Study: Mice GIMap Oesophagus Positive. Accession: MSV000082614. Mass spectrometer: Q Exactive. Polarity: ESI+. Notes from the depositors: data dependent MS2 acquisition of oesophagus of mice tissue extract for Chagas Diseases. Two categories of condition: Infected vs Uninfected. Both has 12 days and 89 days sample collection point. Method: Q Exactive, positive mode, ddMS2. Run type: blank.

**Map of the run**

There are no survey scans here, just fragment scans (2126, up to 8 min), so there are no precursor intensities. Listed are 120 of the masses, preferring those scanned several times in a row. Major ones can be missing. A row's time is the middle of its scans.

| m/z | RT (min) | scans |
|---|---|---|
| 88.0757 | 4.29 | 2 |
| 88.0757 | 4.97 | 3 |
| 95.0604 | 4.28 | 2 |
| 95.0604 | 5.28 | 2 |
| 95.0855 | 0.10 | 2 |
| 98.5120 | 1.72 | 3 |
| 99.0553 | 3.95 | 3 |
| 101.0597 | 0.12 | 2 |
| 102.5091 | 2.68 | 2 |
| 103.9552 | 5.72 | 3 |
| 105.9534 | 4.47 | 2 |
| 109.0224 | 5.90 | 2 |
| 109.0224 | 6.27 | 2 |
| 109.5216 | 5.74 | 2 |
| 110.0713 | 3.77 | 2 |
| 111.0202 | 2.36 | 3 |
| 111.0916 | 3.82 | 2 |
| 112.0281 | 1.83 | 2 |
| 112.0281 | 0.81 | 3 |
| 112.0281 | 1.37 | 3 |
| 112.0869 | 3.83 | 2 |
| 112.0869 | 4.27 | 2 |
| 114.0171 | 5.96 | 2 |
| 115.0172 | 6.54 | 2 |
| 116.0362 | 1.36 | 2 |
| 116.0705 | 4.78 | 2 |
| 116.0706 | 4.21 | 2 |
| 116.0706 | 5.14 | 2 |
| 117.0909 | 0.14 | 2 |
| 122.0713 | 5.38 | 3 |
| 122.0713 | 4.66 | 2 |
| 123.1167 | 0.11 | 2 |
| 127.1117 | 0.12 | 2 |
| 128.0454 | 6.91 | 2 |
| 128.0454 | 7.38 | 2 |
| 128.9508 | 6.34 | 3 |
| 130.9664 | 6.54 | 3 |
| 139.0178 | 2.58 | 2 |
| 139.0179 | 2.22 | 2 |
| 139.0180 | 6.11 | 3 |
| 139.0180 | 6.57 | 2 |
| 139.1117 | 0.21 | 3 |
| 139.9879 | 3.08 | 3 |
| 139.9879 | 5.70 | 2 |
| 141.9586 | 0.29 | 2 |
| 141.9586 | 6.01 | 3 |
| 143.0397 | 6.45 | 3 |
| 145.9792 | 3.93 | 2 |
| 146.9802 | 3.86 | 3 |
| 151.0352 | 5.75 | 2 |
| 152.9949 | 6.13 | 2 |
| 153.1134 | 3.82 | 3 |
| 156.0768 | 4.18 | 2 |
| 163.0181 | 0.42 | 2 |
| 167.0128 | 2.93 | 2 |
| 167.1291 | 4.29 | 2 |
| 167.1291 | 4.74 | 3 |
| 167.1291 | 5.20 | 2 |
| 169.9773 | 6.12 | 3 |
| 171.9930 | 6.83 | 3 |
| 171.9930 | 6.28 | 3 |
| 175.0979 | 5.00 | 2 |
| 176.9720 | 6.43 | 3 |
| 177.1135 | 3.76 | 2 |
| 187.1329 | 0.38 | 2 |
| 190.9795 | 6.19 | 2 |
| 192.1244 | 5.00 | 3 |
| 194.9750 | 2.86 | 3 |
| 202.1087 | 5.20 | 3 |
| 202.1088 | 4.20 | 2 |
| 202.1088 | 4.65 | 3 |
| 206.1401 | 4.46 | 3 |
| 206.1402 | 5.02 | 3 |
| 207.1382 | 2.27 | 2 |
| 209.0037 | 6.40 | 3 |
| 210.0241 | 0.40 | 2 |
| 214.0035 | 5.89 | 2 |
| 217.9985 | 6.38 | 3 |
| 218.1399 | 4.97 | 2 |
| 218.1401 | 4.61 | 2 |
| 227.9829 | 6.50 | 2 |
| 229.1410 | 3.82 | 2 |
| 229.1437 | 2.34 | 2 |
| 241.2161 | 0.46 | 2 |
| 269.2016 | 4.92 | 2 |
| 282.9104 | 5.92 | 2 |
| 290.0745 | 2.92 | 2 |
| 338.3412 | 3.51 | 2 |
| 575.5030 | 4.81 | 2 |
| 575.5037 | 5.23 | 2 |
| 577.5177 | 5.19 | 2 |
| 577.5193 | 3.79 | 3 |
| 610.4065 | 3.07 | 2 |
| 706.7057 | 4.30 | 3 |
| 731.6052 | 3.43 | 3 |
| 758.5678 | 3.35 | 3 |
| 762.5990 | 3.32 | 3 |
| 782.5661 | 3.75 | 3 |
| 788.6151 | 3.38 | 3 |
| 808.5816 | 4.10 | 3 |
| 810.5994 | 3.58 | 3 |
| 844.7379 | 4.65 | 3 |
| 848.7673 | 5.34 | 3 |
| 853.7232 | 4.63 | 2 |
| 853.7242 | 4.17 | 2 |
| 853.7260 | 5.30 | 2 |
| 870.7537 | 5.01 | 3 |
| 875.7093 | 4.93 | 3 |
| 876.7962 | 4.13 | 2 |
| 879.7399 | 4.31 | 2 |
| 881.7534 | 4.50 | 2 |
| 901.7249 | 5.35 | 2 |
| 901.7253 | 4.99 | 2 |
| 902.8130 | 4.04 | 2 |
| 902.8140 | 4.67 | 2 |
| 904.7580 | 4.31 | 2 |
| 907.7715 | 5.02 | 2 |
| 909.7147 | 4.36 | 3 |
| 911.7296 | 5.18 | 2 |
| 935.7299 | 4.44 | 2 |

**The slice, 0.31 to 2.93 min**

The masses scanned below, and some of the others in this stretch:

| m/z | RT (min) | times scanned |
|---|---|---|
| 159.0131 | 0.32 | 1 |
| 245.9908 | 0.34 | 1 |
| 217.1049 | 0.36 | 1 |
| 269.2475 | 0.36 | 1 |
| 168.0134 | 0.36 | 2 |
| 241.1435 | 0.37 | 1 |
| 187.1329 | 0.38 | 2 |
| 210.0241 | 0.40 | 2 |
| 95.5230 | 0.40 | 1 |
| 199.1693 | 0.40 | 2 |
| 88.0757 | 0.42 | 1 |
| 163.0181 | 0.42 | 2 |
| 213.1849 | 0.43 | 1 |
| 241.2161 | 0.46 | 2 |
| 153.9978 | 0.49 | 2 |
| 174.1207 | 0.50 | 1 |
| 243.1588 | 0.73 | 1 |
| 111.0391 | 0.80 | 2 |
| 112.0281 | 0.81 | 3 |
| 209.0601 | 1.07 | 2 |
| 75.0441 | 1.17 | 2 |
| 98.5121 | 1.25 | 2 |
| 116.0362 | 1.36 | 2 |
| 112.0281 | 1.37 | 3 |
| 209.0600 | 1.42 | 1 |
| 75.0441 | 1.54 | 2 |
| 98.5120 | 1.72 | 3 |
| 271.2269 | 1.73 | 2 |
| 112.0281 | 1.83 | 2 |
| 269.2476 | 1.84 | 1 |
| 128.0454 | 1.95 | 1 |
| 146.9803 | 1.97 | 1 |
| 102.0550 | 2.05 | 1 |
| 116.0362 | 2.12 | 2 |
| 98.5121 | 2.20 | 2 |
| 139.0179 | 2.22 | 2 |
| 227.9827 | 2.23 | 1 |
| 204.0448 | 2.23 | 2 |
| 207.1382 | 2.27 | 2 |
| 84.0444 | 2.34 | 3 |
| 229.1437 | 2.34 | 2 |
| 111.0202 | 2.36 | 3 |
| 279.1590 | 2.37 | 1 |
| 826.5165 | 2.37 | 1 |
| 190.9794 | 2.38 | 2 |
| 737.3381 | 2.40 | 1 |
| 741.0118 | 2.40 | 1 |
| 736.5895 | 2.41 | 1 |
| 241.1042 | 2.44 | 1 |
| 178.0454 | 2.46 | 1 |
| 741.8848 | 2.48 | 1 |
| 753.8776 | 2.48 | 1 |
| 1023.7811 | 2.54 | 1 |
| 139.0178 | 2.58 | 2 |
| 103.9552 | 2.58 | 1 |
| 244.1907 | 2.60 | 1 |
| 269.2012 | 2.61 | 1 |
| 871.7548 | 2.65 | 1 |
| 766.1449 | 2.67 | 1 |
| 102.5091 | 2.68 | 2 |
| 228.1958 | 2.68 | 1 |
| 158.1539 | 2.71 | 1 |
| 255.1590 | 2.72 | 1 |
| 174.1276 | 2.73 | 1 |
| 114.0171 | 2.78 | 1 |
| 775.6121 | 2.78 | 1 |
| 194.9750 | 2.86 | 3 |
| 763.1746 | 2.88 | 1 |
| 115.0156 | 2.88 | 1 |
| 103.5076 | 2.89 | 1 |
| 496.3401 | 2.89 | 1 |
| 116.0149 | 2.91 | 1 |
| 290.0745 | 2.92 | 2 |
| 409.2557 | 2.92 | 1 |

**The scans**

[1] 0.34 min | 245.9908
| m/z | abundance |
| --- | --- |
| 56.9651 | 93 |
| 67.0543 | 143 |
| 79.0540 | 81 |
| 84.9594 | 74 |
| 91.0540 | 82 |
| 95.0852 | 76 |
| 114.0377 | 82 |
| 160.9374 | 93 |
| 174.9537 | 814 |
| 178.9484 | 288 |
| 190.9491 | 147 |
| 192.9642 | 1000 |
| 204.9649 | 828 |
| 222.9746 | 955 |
Likely inorganic or metal-containing ion.

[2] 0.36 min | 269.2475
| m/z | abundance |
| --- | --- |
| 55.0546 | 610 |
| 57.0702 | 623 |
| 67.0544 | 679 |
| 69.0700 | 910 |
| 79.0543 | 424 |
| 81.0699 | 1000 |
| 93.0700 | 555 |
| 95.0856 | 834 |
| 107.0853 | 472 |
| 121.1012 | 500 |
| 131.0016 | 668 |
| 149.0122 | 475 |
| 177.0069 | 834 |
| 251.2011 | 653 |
Tentative composition C17H33O2+.
Assigned peaks:
- 55.0546 = C4H7+
- 57.0702 = C4H9+
- 67.0544 = C5H7+
- 69.0700 = C5H9+
- 79.0543 = C6H7+
- 81.0699 = C6H9+ (C11H24O2 lost)
- 93.0700 = C7H9+
- 95.0856 = C7H11+ (C10H22O2 lost)
- 107.0853 = C8H11+
- 121.1012 = C9H13+

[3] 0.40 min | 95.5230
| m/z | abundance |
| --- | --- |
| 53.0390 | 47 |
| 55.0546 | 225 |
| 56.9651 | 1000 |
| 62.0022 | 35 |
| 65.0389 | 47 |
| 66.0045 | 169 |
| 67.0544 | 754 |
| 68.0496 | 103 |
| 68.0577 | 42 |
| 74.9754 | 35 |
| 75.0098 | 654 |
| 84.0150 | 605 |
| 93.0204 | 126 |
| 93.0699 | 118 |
No annotation.

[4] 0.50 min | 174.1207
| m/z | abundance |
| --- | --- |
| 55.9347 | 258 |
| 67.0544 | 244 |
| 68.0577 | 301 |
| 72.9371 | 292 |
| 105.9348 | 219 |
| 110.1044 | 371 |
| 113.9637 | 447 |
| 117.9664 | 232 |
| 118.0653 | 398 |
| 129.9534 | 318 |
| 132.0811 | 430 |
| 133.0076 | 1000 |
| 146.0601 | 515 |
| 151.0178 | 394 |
Mass differences fit CH2O2 + H2O to 110.1044.

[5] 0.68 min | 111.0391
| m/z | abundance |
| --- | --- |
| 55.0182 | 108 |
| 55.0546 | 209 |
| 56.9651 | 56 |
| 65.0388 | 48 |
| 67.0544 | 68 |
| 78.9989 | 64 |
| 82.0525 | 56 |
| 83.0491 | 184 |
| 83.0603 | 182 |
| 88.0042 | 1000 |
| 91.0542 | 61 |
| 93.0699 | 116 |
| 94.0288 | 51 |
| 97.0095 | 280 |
Not annotated.

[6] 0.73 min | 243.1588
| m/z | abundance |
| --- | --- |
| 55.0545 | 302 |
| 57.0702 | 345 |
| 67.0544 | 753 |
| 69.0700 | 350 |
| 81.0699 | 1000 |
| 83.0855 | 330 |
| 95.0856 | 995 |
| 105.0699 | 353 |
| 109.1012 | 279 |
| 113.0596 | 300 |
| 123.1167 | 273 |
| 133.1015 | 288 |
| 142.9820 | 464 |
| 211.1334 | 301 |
Ion C13H23O4+, likely [M+H]+ of C13H22O4; structure open.
Assigned peaks:
- 55.0545 = C4H7+ (C9H16O4 lost)
- 57.0702 = C4H9+ (C9H14O4 lost)
- 67.0544 = C5H7+ (C8H16O4 lost)
- 69.0700 = C5H9+ (C8H14O4 lost)
- 81.0699 = C6H9+ (C7H14O4 lost)
- 83.0855 = C6H11+ (C7H12O4 lost)
- 95.0856 = C7H11+ (C6H12O4 lost)
- 105.0699 = C8H9+
- 109.1012 = C8H13+ (C5H10O4 lost)
- 113.0596 = C6H9O2+ (C7H14O2 lost)
- 123.1167 = C9H15+ (C4H8O4 lost)
- 133.1015 = C10H13+
- 211.1334 = C12H19O3+ (CH4O lost)

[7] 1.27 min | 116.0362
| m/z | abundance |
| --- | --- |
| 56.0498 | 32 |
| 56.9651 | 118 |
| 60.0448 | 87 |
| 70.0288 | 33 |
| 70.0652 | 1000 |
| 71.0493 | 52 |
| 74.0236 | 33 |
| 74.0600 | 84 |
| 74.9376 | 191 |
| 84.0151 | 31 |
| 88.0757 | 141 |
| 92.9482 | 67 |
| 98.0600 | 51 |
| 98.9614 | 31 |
Low-mass fragments fit 60.0448 C2H6NO+.

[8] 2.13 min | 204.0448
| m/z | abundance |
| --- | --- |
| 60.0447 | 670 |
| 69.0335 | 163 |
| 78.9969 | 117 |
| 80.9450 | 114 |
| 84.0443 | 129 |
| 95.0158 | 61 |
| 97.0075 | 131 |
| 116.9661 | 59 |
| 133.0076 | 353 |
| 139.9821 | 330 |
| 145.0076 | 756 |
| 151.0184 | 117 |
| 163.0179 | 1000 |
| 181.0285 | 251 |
Low-mass fragments fit 84.0443 C4H6NO+, 69.0335 C4H5O+, 60.0447 C2H6NO+.

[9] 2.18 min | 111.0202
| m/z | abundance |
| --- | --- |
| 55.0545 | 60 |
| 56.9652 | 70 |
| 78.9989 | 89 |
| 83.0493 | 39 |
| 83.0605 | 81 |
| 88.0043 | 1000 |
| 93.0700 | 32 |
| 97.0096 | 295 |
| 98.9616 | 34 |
Not annotated.

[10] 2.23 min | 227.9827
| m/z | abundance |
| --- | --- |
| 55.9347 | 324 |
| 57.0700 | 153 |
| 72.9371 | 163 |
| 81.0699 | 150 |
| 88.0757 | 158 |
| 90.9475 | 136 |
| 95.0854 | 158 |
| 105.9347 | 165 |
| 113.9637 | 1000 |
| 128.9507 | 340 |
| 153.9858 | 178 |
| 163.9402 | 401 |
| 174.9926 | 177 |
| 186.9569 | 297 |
Likely inorganic or metal-containing ion.

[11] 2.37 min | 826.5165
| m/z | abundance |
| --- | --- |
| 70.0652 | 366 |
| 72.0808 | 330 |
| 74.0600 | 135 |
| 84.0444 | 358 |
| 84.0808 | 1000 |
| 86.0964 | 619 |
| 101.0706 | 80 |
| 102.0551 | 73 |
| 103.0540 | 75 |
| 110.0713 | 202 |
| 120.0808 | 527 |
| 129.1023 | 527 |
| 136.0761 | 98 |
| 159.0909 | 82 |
Low-mass fragments fit 136.0761 C8H10NO+, 129.1023 C6H13N2O+, 120.0808 C8H10N+, 110.0713 C5H8N3+, 103.0540 C8H7+, 102.0551 C4H8NO2+, 101.0706 C4H9N2O+, 86.0964 C5H12N+, 84.0808 C5H10N+, 84.0444 C4H6NO+, 74.0600 C3H8NO+, 72.0808 C4H10N+, 70.0652 C4H8N+. Possible markers: 120.0808 (phenylalanine immonium), 110.0713 (histidine immonium), 86.0964 (leucine or isoleucine immonium).

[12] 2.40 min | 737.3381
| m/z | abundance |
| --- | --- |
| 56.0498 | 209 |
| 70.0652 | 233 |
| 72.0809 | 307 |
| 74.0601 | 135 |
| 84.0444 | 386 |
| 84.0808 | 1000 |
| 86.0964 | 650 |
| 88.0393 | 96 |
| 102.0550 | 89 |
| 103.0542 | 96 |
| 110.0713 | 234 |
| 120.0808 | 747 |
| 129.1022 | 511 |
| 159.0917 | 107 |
Low-mass fragments fit 159.0917 C10H11N2+, 129.1022 C6H13N2O+, 120.0808 C8H10N+, 110.0713 C5H8N3+, 103.0542 C8H7+, 102.0550 C4H8NO2+, 88.0393 C3H6NO2+, 86.0964 C5H12N+, 84.0808 C5H10N+, 84.0444 C4H6NO+, 74.0601 C3H8NO+, 72.0809 C4H10N+, 70.0652 C4H8N+, 56.0498 C3H6N+. Possible markers: 120.0808 (phenylalanine immonium), 110.0713 (histidine immonium), 86.0964 (leucine or isoleucine immonium).

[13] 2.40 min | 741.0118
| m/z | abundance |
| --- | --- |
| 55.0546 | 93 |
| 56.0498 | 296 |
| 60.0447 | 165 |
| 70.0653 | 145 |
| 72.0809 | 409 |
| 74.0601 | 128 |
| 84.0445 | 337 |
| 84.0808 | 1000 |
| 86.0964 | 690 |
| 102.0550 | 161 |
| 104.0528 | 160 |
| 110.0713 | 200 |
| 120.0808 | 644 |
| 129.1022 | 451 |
Low-mass fragments fit 129.1022 C6H13N2O+, 120.0808 C8H10N+, 110.0713 C5H8N3+, 102.0550 C4H8NO2+, 86.0964 C5H12N+, 84.0808 C5H10N+, 84.0445 C4H6NO+, 74.0601 C3H8NO+, 72.0809 C4H10N+, 70.0653 C4H8N+, 60.0447 C2H6NO+, 56.0498 C3H6N+, 55.0546 C4H7+. Possible markers: 120.0808 (phenylalanine immonium), 110.0713 (histidine immonium), 86.0964 (leucine or isoleucine immonium).

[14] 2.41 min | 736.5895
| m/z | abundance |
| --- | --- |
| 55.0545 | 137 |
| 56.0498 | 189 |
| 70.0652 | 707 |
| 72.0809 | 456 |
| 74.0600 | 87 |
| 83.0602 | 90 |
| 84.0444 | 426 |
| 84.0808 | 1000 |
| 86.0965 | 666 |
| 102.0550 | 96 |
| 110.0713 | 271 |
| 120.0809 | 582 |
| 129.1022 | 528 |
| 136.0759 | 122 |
Low-mass fragments fit 136.0759 C8H10NO+, 129.1022 C6H13N2O+, 120.0809 C8H10N+, 110.0713 C5H8N3+, 102.0550 C4H8NO2+, 86.0965 C5H12N+, 84.0808 C5H10N+, 84.0444 C4H6NO+, 83.0602 C4H7N2+, 74.0600 C3H8NO+, 72.0809 C4H10N+, 70.0652 C4H8N+, 56.0498 C3H6N+, 55.0545 C4H7+. Possible markers: 120.0809 (phenylalanine immonium), 110.0713 (histidine immonium), 86.0965 (leucine or isoleucine immonium).

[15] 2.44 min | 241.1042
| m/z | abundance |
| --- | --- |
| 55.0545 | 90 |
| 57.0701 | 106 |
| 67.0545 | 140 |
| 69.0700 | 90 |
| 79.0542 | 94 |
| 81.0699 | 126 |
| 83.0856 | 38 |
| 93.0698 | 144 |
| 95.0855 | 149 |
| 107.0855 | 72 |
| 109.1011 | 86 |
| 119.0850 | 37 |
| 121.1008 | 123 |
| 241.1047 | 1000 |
Tentative composition C10H18NaO5+.
Assigned peaks:
- 55.0545 = C4H7+ (C6H11NaO5 lost)
- 57.0701 = C4H9+ (C6H9NaO5 lost)
- 67.0545 = C5H7+ (C5H11NaO5 lost)
- 69.0700 = C5H9+ (C5H9NaO5 lost)
- 79.0542 = C6H7+
- 81.0699 = C6H9+ (C4H9NaO5 lost)
- 83.0856 = C6H11+ (C4H7NaO5 lost)
- 93.0698 = C7H9+
- 95.0855 = C7H11+ (C3H7NaO5 lost)
- 107.0855 = C8H11+
- 109.1011 = C8H13+ (C2H5NaO5 lost)
- 119.0850 = C9H11+
- 121.1008 = C9H13+
- 241.1047 = C10H18NaO5+ precursor

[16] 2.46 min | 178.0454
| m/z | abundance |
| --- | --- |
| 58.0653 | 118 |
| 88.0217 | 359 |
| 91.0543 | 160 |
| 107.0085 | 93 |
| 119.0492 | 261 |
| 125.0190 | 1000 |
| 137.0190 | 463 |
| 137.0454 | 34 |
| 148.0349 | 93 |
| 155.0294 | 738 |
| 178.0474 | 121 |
Low-mass fragments fit 91.0543 C7H7+. Possible markers: 91.0543 (benzyl or tropylium).

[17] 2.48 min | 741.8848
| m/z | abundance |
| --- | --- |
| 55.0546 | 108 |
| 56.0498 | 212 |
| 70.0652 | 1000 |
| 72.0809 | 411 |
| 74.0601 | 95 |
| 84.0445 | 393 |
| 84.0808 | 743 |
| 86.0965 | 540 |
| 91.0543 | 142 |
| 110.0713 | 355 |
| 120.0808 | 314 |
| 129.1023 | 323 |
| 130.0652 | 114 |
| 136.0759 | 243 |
Low-mass fragments fit 136.0759 C8H10NO+, 130.0652 C9H8N+, 129.1023 C6H13N2O+, 120.0808 C8H10N+, 110.0713 C5H8N3+, 91.0543 C7H7+, 86.0965 C5H12N+, 84.0808 C5H10N+, 84.0445 C4H6NO+, 74.0601 C3H8NO+, 72.0809 C4H10N+, 70.0652 C4H8N+, 56.0498 C3H6N+, 55.0546 C4H7+. Possible markers: 136.0759 (tyrosine immonium), 120.0808 (phenylalanine immonium), 110.0713 (histidine immonium).

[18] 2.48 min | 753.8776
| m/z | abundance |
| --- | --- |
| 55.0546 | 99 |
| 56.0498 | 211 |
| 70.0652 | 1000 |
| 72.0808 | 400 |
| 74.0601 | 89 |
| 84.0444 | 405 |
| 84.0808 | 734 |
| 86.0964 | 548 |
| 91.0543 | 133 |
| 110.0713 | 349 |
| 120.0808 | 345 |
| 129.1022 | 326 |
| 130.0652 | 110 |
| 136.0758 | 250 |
Low-mass fragments fit 136.0758 C8H10NO+, 130.0652 C9H8N+, 129.1022 C6H13N2O+, 120.0808 C8H10N+, 110.0713 C5H8N3+, 91.0543 C7H7+, 86.0964 C5H12N+, 84.0808 C5H10N+, 84.0444 C4H6NO+, 74.0601 C3H8NO+, 72.0808 C4H10N+, 70.0652 C4H8N+, 56.0498 C3H6N+, 55.0546 C4H7+. Possible markers: 136.0758 (tyrosine immonium), 120.0808 (phenylalanine immonium), 110.0713 (histidine immonium).

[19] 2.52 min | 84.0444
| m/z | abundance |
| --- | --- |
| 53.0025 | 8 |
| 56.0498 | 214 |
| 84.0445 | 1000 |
Ion C4H6NO+, likely [M+H]+ of C4H5NO; structure open.
Assigned peaks:
- 56.0498 = C3H6N+ (CO lost)
- 84.0445 = C4H6NO+ precursor

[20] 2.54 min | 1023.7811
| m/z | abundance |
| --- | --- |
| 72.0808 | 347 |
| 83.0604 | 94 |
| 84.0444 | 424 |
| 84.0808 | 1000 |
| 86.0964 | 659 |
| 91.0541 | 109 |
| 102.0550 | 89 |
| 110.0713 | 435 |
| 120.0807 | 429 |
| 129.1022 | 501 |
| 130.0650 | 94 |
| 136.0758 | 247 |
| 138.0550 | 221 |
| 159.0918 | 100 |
Low-mass fragments fit 159.0918 C10H11N2+, 138.0550 C7H8NO2+, 136.0758 C8H10NO+, 130.0650 C9H8N+, 129.1022 C6H13N2O+, 120.0807 C8H10N+, 110.0713 C5H8N3+, 102.0550 C4H8NO2+, 91.0541 C7H7+, 86.0964 C5H12N+, 84.0808 C5H10N+, 84.0444 C4H6NO+, 83.0604 C4H7N2+, 72.0808 C4H10N+. Possible markers: 136.0758 (tyrosine immonium), 120.0807 (phenylalanine immonium), 110.0713 (histidine immonium).

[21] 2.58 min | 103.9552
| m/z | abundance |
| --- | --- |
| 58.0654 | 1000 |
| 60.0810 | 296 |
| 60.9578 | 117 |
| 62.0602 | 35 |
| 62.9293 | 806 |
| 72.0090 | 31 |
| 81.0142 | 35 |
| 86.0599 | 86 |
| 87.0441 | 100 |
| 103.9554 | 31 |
No annotation.

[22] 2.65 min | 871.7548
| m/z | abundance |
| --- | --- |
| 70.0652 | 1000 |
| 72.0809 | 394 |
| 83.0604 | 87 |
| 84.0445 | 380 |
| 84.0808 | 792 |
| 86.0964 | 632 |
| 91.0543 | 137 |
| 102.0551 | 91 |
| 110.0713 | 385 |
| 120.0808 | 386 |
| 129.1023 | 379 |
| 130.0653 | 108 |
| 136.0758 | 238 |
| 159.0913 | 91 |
Low-mass fragments fit 159.0913 C10H11N2+, 136.0758 C8H10NO+, 130.0653 C9H8N+, 129.1023 C6H13N2O+, 120.0808 C8H10N+, 110.0713 C5H8N3+, 102.0551 C4H8NO2+, 91.0543 C7H7+, 86.0964 C5H12N+, 84.0808 C5H10N+, 84.0445 C4H6NO+, 83.0604 C4H7N2+, 72.0809 C4H10N+, 70.0652 C4H8N+. Possible markers: 136.0758 (tyrosine immonium), 120.0808 (phenylalanine immonium), 110.0713 (histidine immonium).

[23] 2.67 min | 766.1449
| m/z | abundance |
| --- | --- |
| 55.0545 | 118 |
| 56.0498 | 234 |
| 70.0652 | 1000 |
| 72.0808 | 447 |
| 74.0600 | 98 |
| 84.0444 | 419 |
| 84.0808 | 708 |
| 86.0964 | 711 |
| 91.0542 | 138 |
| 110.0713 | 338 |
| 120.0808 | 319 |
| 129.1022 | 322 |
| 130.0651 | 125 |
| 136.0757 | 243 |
Low-mass fragments fit 136.0757 C8H10NO+, 130.0651 C9H8N+, 129.1022 C6H13N2O+, 120.0808 C8H10N+, 110.0713 C5H8N3+, 91.0542 C7H7+, 86.0964 C5H12N+, 84.0808 C5H10N+, 84.0444 C4H6NO+, 74.0600 C3H8NO+, 72.0808 C4H10N+, 70.0652 C4H8N+, 56.0498 C3H6N+, 55.0545 C4H7+. Possible markers: 136.0757 (tyrosine immonium), 120.0808 (phenylalanine immonium), 110.0713 (histidine immonium).

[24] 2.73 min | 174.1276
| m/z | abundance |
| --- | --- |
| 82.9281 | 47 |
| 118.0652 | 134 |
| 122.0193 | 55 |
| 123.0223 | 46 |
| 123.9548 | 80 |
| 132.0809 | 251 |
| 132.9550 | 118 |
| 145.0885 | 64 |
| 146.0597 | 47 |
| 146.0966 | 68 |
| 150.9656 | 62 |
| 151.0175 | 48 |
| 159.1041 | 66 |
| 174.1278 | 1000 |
Ion C12H16N+, likely [M+H]+ of C12H15N; structure open.
Ranked candidates for C12H15N [M+H]+:
- 2,2,4-Trimethyl-1,2-dihydroquinoline, CC1=CC(C)(C)Nc2ccccc21: 0.38
- 3-methyl-2-prop-1-en-2-yl-2,3-dihydro-1H-indole, C=C(C)C1Nc2ccccc2C1C: 0.03
- none of these: 0.59
Assigned peaks:
- 118.0652 = C8H8N+ (C4H8 lost)
- 132.0809 = C9H10N+ (C3H6 lost)
- 145.0885 = C10H11N+•
- 146.0966 = C10H12N+ (C2H4 lost)
- 159.1041 = C11H13N+•
- 174.1278 = C12H16N+ precursor

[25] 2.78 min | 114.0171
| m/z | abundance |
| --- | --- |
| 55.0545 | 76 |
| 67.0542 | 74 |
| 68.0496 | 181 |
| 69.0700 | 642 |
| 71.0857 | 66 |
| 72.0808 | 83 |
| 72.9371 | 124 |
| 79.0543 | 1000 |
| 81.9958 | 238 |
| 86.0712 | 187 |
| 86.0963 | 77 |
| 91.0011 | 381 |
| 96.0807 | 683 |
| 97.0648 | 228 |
Not annotated.

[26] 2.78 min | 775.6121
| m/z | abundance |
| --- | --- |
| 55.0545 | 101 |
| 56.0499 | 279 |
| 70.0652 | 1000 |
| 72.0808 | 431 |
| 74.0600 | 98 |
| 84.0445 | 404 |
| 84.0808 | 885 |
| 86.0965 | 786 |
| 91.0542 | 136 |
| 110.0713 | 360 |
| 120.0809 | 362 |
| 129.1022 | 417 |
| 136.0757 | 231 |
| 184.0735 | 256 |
Low-mass fragments fit 136.0757 C8H10NO+, 129.1022 C6H13N2O+, 120.0809 C8H10N+, 110.0713 C5H8N3+, 91.0542 C7H7+, 86.0965 C5H12N+, 84.0808 C5H10N+, 84.0445 C4H6NO+, 74.0600 C3H8NO+, 72.0808 C4H10N+, 70.0652 C4H8N+, 56.0499 C3H6N+, 55.0545 C4H7+. Possible markers: 136.0757 (tyrosine immonium), 120.0809 (phenylalanine immonium), 110.0713 (histidine immonium).

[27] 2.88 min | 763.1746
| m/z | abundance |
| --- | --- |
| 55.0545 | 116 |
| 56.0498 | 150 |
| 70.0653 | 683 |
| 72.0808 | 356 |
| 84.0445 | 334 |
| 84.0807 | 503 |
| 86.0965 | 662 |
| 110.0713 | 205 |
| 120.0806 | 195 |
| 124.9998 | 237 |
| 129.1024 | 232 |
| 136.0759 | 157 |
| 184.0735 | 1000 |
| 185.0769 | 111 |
Low-mass fragments fit 136.0759 C8H10NO+, 129.1024 C6H13N2O+, 120.0806 C8H10N+, 110.0713 C5H8N3+, 86.0965 C5H12N+, 84.0807 C5H10N+, 84.0445 C4H6NO+, 72.0808 C4H10N+, 70.0653 C4H8N+, 56.0498 C3H6N+, 55.0545 C4H7+. Possible markers: 136.0759 (tyrosine immonium), 120.0806 (phenylalanine immonium), 110.0713 (histidine immonium).

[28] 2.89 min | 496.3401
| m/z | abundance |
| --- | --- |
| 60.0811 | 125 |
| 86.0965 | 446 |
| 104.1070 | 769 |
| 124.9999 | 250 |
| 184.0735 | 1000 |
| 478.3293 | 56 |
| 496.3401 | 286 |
[M+H]+ of LPC 16:0, C24H50NO7P (rule-based lipid annotation). The spectrum gives chain length, not branching or attachment site.
Assigned peaks:
- 60.0811 = C3H10N+
- 86.0965 = C5H12N+
- 104.1070 = C5H14NO+
- 124.9999 = C2H6O4P+
- 184.0735 = C5H15NO4P+
- 478.3293 = C24H49NO6P+ (H2O lost)
- 496.3401 = C24H51NO7P+ precursor

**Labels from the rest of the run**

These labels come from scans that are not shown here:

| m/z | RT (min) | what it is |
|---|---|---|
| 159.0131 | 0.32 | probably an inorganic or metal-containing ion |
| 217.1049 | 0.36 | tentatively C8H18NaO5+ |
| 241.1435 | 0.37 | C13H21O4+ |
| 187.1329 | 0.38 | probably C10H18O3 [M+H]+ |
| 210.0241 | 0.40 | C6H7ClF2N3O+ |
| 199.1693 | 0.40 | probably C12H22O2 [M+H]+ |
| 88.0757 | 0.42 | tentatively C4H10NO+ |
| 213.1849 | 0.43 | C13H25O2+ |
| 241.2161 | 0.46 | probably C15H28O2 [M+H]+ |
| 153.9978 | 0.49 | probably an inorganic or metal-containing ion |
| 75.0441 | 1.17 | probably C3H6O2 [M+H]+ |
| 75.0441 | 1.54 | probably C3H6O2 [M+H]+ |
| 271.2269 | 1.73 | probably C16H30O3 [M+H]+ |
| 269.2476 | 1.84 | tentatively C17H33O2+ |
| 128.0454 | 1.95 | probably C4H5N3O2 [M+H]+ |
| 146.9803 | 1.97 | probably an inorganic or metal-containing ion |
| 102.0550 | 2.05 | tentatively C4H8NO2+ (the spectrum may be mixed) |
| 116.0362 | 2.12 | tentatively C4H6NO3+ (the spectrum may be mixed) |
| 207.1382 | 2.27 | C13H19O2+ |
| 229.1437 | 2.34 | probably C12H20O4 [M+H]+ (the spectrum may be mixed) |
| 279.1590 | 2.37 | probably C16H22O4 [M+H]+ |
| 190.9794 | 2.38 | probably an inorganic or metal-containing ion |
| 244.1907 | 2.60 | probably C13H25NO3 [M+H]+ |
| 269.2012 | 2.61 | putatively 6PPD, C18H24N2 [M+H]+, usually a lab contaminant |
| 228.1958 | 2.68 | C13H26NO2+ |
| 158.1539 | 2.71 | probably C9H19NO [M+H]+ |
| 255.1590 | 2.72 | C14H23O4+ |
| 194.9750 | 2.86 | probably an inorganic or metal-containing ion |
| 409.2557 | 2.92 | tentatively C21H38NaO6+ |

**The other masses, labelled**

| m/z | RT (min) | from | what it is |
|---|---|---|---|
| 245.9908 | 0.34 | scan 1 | probably an inorganic or metal-containing ion |
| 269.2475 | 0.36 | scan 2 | tentatively C17H33O2+ |
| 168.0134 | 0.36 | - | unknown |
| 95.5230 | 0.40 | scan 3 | unknown |
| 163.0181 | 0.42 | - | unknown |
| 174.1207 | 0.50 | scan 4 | unknown |
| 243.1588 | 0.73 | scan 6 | probably C13H22O4 [M+H]+ |
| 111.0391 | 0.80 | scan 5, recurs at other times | unknown (perhaps background, or a peak's tail) |
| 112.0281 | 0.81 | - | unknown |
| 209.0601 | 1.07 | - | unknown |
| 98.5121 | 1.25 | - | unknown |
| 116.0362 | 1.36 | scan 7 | unknown |
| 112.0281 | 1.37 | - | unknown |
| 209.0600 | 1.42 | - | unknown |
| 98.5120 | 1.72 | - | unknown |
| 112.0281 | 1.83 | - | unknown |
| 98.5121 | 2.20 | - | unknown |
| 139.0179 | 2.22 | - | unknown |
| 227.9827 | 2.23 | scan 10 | probably an inorganic or metal-containing ion |
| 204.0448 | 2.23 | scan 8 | unknown |
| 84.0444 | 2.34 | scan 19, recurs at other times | probably C4H5NO [M+H]+ (perhaps background, or a peak's tail) |
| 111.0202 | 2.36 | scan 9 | unknown |
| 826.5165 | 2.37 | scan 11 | unknown |
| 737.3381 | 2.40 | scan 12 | unknown |
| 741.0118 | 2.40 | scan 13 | unknown |
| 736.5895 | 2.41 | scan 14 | unknown |
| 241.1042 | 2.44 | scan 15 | tentatively C10H18NaO5+ |
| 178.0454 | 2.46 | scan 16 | unknown |
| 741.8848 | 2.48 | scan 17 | unknown |
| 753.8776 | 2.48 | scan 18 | unknown |
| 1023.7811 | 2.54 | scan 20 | unknown |
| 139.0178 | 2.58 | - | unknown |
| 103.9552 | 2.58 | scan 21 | unknown |
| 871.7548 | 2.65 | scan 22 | unknown |
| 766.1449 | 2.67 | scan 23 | unknown |
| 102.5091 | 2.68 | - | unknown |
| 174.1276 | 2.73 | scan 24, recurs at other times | probably C12H15N [M+H]+ (perhaps background, or a peak's tail) |
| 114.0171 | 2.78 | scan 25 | unknown |
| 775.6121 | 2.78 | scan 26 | unknown |
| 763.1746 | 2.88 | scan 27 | unknown |
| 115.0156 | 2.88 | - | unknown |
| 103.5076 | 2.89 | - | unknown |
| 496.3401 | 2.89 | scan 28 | LPC 16:0, C24H50NO7P [M+H]+ |
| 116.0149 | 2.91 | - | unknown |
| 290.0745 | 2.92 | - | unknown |